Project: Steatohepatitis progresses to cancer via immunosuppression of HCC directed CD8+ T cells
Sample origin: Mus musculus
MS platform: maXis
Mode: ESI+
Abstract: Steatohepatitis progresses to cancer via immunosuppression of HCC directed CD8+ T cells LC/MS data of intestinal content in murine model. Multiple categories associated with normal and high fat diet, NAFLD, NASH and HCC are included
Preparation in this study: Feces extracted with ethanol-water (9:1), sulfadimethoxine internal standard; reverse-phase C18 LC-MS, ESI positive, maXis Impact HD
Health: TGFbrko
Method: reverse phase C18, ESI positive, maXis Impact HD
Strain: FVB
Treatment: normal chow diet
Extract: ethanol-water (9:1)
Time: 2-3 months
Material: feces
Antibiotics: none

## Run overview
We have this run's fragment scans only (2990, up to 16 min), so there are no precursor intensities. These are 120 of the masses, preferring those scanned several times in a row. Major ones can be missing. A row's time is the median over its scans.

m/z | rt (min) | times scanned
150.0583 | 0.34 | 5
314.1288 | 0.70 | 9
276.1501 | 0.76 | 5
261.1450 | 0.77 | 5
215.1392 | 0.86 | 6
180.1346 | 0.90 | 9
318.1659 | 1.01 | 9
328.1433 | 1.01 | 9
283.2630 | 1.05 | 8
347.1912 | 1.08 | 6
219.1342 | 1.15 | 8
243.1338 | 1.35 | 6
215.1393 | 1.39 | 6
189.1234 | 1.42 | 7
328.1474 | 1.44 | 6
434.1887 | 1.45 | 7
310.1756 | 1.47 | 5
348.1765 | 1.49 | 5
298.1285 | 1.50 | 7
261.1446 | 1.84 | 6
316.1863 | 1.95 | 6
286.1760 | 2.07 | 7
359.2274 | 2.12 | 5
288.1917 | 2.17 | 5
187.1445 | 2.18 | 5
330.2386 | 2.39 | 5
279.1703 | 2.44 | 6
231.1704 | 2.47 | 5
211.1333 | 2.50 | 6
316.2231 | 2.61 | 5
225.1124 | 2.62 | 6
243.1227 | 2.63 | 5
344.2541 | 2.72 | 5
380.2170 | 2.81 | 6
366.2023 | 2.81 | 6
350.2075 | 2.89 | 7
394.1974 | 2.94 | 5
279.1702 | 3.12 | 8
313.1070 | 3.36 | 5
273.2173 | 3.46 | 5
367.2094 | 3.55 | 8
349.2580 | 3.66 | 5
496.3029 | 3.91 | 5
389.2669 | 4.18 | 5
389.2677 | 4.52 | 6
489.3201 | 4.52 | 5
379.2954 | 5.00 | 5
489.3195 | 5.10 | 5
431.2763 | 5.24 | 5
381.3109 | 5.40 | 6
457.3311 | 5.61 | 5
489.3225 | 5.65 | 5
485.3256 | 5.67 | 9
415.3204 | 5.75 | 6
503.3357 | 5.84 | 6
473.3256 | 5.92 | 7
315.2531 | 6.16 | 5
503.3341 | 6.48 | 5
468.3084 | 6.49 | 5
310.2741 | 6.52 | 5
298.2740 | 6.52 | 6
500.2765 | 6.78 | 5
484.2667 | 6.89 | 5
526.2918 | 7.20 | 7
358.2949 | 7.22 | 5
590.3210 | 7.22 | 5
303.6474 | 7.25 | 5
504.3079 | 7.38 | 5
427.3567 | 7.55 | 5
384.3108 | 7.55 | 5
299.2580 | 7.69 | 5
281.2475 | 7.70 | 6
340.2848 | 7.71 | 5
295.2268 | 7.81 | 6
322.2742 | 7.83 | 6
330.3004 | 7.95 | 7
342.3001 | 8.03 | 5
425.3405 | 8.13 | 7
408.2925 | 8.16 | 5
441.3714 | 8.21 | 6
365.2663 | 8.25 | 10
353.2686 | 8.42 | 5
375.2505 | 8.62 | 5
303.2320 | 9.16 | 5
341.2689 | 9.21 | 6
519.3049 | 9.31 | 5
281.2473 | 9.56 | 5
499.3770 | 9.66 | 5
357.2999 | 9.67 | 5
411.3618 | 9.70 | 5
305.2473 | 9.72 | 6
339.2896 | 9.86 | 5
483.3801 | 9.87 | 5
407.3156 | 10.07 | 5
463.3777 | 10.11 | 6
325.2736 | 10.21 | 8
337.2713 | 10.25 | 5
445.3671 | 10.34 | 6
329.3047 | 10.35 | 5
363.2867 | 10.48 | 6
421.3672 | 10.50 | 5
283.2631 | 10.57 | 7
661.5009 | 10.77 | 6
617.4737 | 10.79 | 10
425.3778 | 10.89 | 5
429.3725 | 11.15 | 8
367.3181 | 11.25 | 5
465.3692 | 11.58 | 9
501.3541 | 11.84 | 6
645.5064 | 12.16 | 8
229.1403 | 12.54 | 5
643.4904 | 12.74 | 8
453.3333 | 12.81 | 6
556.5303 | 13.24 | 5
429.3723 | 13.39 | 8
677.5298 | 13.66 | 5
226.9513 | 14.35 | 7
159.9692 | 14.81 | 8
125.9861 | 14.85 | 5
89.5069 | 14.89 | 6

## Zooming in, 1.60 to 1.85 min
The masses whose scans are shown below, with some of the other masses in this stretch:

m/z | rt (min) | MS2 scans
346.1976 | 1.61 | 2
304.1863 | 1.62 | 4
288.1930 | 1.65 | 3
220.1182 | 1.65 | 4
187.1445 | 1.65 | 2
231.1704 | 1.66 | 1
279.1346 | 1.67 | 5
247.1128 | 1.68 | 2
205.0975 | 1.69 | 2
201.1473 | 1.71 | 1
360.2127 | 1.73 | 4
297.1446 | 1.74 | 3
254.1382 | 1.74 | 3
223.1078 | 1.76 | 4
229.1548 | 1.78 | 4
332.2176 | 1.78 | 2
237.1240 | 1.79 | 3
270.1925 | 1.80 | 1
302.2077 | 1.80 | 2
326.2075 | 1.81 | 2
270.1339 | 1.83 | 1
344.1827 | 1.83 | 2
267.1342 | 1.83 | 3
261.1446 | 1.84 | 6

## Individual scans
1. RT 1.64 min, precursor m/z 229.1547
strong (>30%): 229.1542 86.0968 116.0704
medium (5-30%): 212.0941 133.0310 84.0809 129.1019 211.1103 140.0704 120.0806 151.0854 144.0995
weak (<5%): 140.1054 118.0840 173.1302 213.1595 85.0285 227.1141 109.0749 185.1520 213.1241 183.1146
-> Ion C11H21N2O3+, likely [M+H]+ of C11H20N2O3; structure open. (p = 0.88). Class: Carboxylic acids and derivatives.
Peaks: 84.0809 C5H10N+; 85.0285 C4H5O2+; 86.0968 C5H12N+; 116.0704 C5H10NO2+; 120.0806 C8H10N+; 129.1019 C6H13N2O+; 140.0704 C7H10NO2+; 213.1241 C10H17N2O3+; 229.1542 C11H21N2O3+ (precursor)

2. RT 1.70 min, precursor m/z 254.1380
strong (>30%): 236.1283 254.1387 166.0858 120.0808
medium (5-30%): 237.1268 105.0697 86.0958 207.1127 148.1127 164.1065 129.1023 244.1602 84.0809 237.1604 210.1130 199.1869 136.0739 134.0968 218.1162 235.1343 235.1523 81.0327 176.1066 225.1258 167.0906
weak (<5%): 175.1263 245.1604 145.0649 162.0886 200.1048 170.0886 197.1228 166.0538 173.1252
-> Ion formula probably C13H20NO4+. Another ion of the same compound would help confirm this. (p = 0.50).
Peaks: 81.0327 C5H5O+; 84.0809 C5H10N+; 86.0958 C5H12N+; 105.0697 C8H9+; 120.0808 C8H10N+; 134.0968 C9H12N+; 145.0649 C10H9O+; 148.1127 C10H14N+; 164.1065 C10H14NO+; 166.0858 C9H12NO2+; 176.1066 C11H14NO+; 210.1130 C11H16NO3+; 236.1283 C13H18NO3+; 254.1387 C13H20NO4+ (precursor)

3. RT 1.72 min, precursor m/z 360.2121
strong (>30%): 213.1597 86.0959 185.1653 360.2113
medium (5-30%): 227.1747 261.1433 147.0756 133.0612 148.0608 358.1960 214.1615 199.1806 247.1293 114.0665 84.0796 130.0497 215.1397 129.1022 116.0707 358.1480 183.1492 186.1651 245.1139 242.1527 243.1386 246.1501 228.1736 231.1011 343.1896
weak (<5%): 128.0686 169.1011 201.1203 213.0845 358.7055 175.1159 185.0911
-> Ion C16H30N3O6+, likely [M+H]+ of C16H29N3O6; structure open. (p = 0.78).
Peaks: 86.0959 C5H12N+; 114.0665 C4H8N3O+; 116.0707 C5H10NO2+; 129.1022 C6H13N2O+; 130.0497 C5H8NO3+; 133.0612 C4H9N2O3+; 147.0756 C5H11N2O3+; 148.0608 C5H10NO4+; 169.1011 C13H13+; 183.1492 C10H19N2O+; 185.1653 C10H21N2O+; 199.1806 C11H23N2O+; 213.1597 C11H21N2O2+; 215.1397 C10H19N2O3+; 227.1747 C12H23N2O2+; 231.1011 C14H15O3+; 245.1139 C10H17N2O5+; 246.1501 C15H20NO2+; 247.1293 C10H19N2O5+; 261.1433 C11H21N2O5+; 360.2113 C16H30N3O6+ (precursor)
Candidates for C16H29N3O6 [M+H]+, with the chance of each: Leu-Val-Glu, CC(C)CC(N)C(=O)NC(C(=O)NC(CCC(=O)O)C(=O)O)C(C)C 0.19; Ile-Val-Glu, CCC(C)C(N)C(=O)NC(C(=O)NC(CCC(=O)O)C(=O)O)C(C)C 0.10; Val-Leu-Glu, CC(C)CC(NC(=O)C(N)C(C)C)C(=O)NC(CCC(=O)O)C(=O)O 0.08; Val-Ile-Glu, CCC(C)C(NC(=O)C(N)C(C)C)C(=O)NC(CCC(=O)O)C(=O)O 0.06; other 0.57

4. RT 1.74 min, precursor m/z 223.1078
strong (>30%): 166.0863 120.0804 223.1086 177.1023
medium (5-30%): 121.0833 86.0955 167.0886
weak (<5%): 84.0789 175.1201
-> Glycyl-L-phenylalanine, C11H14N2O3, [M+H]+, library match (level 2). SMILES C(c1ccccc1)C(NC(=O)CN)C(=O)O.
Peaks: 120.0804 C8H10N+ phenylalanine immonium; 166.0863 C9H12NO2+ from *NC(Cc1ccccc1)C(=O)O; 177.1023 C10H13N2O+; 223.1086 C11H15N2O3+ (precursor)

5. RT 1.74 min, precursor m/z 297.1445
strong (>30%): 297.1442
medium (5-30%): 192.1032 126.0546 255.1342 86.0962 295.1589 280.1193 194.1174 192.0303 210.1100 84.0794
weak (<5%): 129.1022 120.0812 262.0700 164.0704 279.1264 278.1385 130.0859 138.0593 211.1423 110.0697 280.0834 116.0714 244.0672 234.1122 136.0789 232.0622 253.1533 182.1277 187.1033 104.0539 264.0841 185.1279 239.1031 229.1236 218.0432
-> Composition C14H21N2O5+; not identified further. This scan alone may not settle the call.

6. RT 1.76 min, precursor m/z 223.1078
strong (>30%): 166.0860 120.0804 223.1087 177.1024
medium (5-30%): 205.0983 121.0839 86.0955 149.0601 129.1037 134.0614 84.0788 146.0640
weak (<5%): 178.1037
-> [M+H]+ of Glycyl-L-phenylalanine (C11H14N2O3); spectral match. O=C(CN)NC(Cc1ccccc1)C(=O)O A positional isomer or stereoisomer could give the same spectrum.
Peaks: 120.0804 C8H10N+ phenylalanine immonium; 149.0601 C9H9O2+ from *C(Cc1ccccc1)C(=O)O; 166.0860 C9H12NO2+ from *NC(Cc1ccccc1)C(=O)O; 177.1024 C10H13N2O+; 205.0983 C11H13N2O2+; 223.1087 C11H15N2O3+ (precursor)

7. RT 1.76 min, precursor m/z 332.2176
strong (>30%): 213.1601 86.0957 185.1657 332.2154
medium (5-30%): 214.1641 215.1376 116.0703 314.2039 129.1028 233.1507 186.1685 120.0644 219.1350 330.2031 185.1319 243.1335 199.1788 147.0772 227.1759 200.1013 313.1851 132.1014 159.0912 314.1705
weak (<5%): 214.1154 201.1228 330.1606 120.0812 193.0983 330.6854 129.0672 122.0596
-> Ion C15H30N3O5+, likely [M+H]+ of C15H29N3O5; structure open. (p = 0.96).
Peaks: 86.0957 C5H12N+; 116.0703 C5H10NO2+; 120.0812 C8H10N+; 122.0596 C7H8NO+; 129.1028 C6H13N2O+; 132.1014 C6H14NO2+; 147.0772 C5H11N2O3+; 159.0912 C10H11N2+; 185.1319 C14H17+; 185.1657 C10H21N2O+; 201.1228 C9H17N2O3+; 213.1601 C11H21N2O2+; 219.1350 C9H19N2O4+; 227.1759 C12H23N2O2+; 233.1507 C10H21N2O4+; 243.1335 C11H19N2O4+; 332.2154 C15H30N3O5+ (precursor)
Candidates for C15H29N3O5 [M+H]+, with the chance of each: Ile-Val-Thr, CCC(C)C(N)C(=O)NC(C(=O)NC(C(=O)O)C(C)O)C(C)C 0.06; Leu-Val-Thr, CC(C)CC(N)C(=O)NC(C(=O)NC(C(=O)O)C(C)O)C(C)C 0.06; other 0.88

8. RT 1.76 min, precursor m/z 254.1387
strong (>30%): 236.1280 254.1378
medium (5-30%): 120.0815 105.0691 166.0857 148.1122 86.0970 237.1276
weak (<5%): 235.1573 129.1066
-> Ion C13H20NO4+, likely [M+H]+ of C13H19NO4; structure open. (p = 0.90).
Peaks: 86.0970 C5H12N+; 105.0691 C8H9+; 120.0815 C8H10N+; 148.1122 C10H14N+; 166.0857 C9H12NO2+; 236.1280 C13H18NO3+; 254.1378 C13H20NO4+ (precursor)

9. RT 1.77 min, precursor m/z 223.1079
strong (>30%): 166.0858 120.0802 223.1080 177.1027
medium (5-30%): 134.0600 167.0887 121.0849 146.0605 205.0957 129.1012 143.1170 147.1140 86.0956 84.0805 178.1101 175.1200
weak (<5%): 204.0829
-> Formula C11H14N2O3, ion [M+H]+. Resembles Glycyl-L-phenylalanine (NCC(=O)NC(Cc1ccccc1)C(=O)O) but not peak for peak; possibly an isomer.
Peaks: 120.0802 C8H10N+; 166.0858 C9H12NO2+; 177.1027 C10H13N2O+; 223.1080 C11H15N2O3+ (precursor)

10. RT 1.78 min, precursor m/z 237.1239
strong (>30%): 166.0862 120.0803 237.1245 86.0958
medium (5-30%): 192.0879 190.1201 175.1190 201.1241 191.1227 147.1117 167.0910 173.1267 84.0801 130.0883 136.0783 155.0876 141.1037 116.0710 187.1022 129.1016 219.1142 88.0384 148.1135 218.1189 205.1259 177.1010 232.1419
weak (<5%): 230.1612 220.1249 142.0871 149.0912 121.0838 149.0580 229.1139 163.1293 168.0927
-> [M+H]+ of C12H16N2O3; a weak lead is Ala-phe, CC(N)C(=O)NC(Cc1ccccc1)C(=O)O or something close to it. This scan alone may not settle the call. (p = 0.54).
Peaks: 84.0801 C5H10N+; 86.0958 C5H12N+; 88.0384 C3H6NO2+; 116.0710 C5H10NO2+; 120.0803 C8H10N+; 129.1016 C6H13N2O+; 142.0871 C7H12NO2+; 149.0912 C5H13N2O3+; 166.0862 C9H12NO2+; 237.1245 C12H17N2O3+ (precursor)
Candidates for C12H16N2O3 [M+H]+, with the chance of each: Ala-phe, CC(N)C(=O)NC(Cc1ccccc1)C(=O)O 0.32; beta-Ala-Phe, NCCC(=O)NC(Cc1ccccc1)C(=O)O 0.16; other 0.52

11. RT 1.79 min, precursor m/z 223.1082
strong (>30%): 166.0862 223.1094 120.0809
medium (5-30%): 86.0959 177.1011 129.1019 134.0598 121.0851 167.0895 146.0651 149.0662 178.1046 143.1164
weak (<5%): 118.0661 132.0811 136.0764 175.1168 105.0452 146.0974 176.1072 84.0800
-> Formula C11H14N2O3, ion [M+H]+. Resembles Glycyl-L-phenylalanine (NCC(=O)NC(Cc1ccccc1)C(=O)O) but not peak for peak; possibly an isomer.
Peaks: 120.0809 C8H10N+; 166.0862 C9H12NO2+; 223.1094 C11H15N2O3+ (precursor)

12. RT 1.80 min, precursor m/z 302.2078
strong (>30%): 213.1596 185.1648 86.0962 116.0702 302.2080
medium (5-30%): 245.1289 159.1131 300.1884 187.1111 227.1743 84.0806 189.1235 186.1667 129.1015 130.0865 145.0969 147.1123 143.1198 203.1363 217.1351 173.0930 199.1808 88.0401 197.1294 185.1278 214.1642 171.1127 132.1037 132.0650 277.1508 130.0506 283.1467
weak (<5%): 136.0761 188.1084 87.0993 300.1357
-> Ion C14H28N3O4+, likely [M+H]+ of C14H27N3O4; structure open. (p = 0.96).
Peaks: 84.0806 C5H10N+; 86.0962 C5H12N+; 88.0401 C3H6NO2+; 116.0702 C5H10NO2+; 129.1015 C6H13N2O+; 130.0506 C5H8NO3+; 130.0865 C6H12NO2+; 132.0650 C5H10NO3+; 136.0761 C8H10NO+; 145.0969 C6H13N2O2+; 147.1123 C6H15N2O2+; 159.1131 C7H15N2O2+; 171.1127 C8H15N2O2+; 173.0930 C7H13N2O3+; 185.1278 C9H17N2O2+; 185.1648 C10H21N2O+; 187.1111 C13H15O+; 189.1235 C8H17N2O3+; 197.1294 C10H17N2O2+; 199.1808 C11H23N2O+; 213.1596 C11H21N2O2+; 227.1743 C12H23N2O2+; 302.2080 C14H28N3O4+ (precursor)

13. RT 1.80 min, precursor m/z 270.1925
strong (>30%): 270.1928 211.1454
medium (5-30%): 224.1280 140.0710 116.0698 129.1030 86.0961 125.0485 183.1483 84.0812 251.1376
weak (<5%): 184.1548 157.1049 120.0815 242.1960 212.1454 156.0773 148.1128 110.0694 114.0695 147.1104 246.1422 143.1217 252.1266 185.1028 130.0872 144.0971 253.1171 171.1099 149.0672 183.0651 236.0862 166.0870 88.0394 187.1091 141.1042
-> Composition C12H24N5O2+; not identified further. (p = 0.94). Class: Carboxylic acids and derivatives. This scan alone may not settle the call.
Peaks: 84.0812 C5H10N+; 86.0961 C5H12N+; 88.0394 C3H6NO2+; 116.0698 C5H10NO2+; 120.0815 C8H10N+; 129.1030 C6H13N2O+; 130.0872 C6H12NO2+; 140.0710 C7H10NO2+; 148.1128 C10H14N+; 156.0773 C6H10N3O2+; 166.0870 C9H12NO2+; 184.1548 C8H18N5+; 185.1028 C7H13N4O2+; 224.1280 C10H16N4O2+•; 270.1928 C12H24N5O2+ (precursor)

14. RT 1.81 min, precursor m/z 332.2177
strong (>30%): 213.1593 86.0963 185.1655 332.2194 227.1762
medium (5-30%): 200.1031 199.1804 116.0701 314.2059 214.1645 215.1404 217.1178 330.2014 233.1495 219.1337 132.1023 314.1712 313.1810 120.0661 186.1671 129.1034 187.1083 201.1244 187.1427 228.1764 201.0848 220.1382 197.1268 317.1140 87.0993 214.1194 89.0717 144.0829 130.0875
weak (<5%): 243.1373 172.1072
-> Ion C15H30N3O5+, likely [M+H]+ of C15H29N3O5; structure open. (p = 0.95).
Peaks: 86.0963 C5H12N+; 89.0717 C3H9N2O+; 116.0701 C5H10NO2+; 120.0661 C4H10NO3+; 132.1023 C6H14NO2+; 172.1072 C7H14N3O2+; 185.1655 C10H21N2O+; 187.1083 C8H15N2O3+; 199.1804 C11H23N2O+; 200.1031 C8H14N3O3+; 201.1244 C9H17N2O3+; 213.1593 C11H21N2O2+; 214.1194 C9H16N3O3+; 217.1178 C9H17N2O4+; 219.1337 C9H19N2O4+; 227.1762 C12H23N2O2+; 233.1495 C10H21N2O4+; 314.2059 C15H28N3O4+; 332.2194 C15H30N3O5+ (precursor)
Candidates for C15H29N3O5 [M+H]+, with the chance of each: Ile-Val-Thr, CCC(C)C(N)C(=O)NC(C(=O)NC(C(=O)O)C(C)O)C(C)C 0.06; Leu-Val-Thr, CC(C)CC(N)C(=O)NC(C(=O)NC(C(=O)O)C(C)O)C(C)C 0.06; other 0.88

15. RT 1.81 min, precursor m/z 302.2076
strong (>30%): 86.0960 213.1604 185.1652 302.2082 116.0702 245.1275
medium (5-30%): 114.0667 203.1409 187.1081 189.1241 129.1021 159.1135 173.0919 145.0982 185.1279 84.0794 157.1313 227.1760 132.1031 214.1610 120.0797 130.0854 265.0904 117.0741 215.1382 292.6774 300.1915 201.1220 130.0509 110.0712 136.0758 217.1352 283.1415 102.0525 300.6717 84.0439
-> Ion C14H28N3O4+, likely [M+H]+ of C14H27N3O4; structure open. (p = 0.96).
Peaks: 84.0439 C4H6NO+; 86.0960 C5H12N+; 110.0712 C5H8N3+; 114.0667 C4H8N3O+; 116.0702 C5H10NO2+; 129.1021 C6H13N2O+; 130.0509 C5H8NO3+; 130.0854 C6H12NO2+; 136.0758 C8H10NO+; 145.0982 C6H13N2O2+; 159.1135 C7H15N2O2+; 173.0919 C7H13N2O3+; 185.1279 C9H17N2O2+; 185.1652 C10H21N2O+; 187.1081 C8H15N2O3+; 189.1241 C8H17N2O3+; 203.1409 C12H17N3+•; 213.1604 C11H21N2O2+; 215.1382 C10H19N2O3+; 227.1760 C12H23N2O2+; 302.2082 C14H28N3O4+ (precursor)

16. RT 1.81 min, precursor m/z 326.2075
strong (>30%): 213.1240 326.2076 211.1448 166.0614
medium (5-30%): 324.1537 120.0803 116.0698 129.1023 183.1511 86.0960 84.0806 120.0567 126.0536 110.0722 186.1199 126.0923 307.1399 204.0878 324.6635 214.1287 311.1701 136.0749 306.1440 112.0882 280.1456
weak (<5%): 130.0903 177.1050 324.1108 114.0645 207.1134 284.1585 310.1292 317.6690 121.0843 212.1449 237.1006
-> Ion C16H28N3O4+, likely [M+H]+ of C16H27N3O4; structure open. (p = 0.83).
Peaks: 84.0806 C5H10N+; 86.0960 C5H12N+; 110.0722 C5H8N3+; 116.0698 C5H10NO2+; 120.0803 C8H10N+; 126.0923 C7H12NO+; 129.1023 C6H13N2O+; 136.0749 C8H10NO+; 166.0614 C7H8N3O2+; 207.1134 C11H15N2O2+; 211.1448 C11H19N2O2+; 213.1240 C10H17N2O3+; 326.2076 C16H28N3O4+ (precursor)
Candidates for C16H27N3O4 [M+H]+, with the chance of each: Ile-Pro-Pro, CCC(C)C(N)C(=O)N1CCCC1C(=O)N1CCCC1C(=O)O 0.32; Leu-Pro-Pro, CC(C)CC(N)C(=O)N1CCCC1C(=O)N1CCCC1C(=O)O 0.27; other 0.41

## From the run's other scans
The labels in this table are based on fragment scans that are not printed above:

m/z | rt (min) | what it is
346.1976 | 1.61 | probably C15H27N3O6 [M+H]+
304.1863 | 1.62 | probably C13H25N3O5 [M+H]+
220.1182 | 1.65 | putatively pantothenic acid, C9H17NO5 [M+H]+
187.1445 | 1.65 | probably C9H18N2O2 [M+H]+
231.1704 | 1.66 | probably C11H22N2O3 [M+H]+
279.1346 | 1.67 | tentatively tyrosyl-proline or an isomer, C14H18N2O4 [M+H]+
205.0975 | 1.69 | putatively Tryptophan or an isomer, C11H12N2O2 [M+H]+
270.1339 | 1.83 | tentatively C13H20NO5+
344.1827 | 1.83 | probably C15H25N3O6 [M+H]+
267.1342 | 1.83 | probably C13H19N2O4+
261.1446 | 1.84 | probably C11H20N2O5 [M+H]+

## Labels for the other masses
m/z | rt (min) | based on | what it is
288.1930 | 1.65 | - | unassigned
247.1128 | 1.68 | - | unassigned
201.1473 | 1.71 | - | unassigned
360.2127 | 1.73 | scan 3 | probably C16H29N3O6 [M+H]+
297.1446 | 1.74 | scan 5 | probably C14H21N2O5+
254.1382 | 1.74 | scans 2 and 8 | probably C13H19NO4 [M+H]+
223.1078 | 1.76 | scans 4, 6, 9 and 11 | putatively Glycyl-L-phenylalanine, C11H14N2O3 [M+H]+
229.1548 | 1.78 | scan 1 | probably C11H20N2O3 [M+H]+
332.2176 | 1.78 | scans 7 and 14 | probably C15H29N3O5 [M+H]+
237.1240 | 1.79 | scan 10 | tentatively Ala-phe or an isomer, C12H16N2O3 [M+H]+
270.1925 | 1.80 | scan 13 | probably C12H24N5O2+
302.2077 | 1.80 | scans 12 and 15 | probably C14H27N3O4 [M+H]+
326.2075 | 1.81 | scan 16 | probably C16H27N3O4 [M+H]+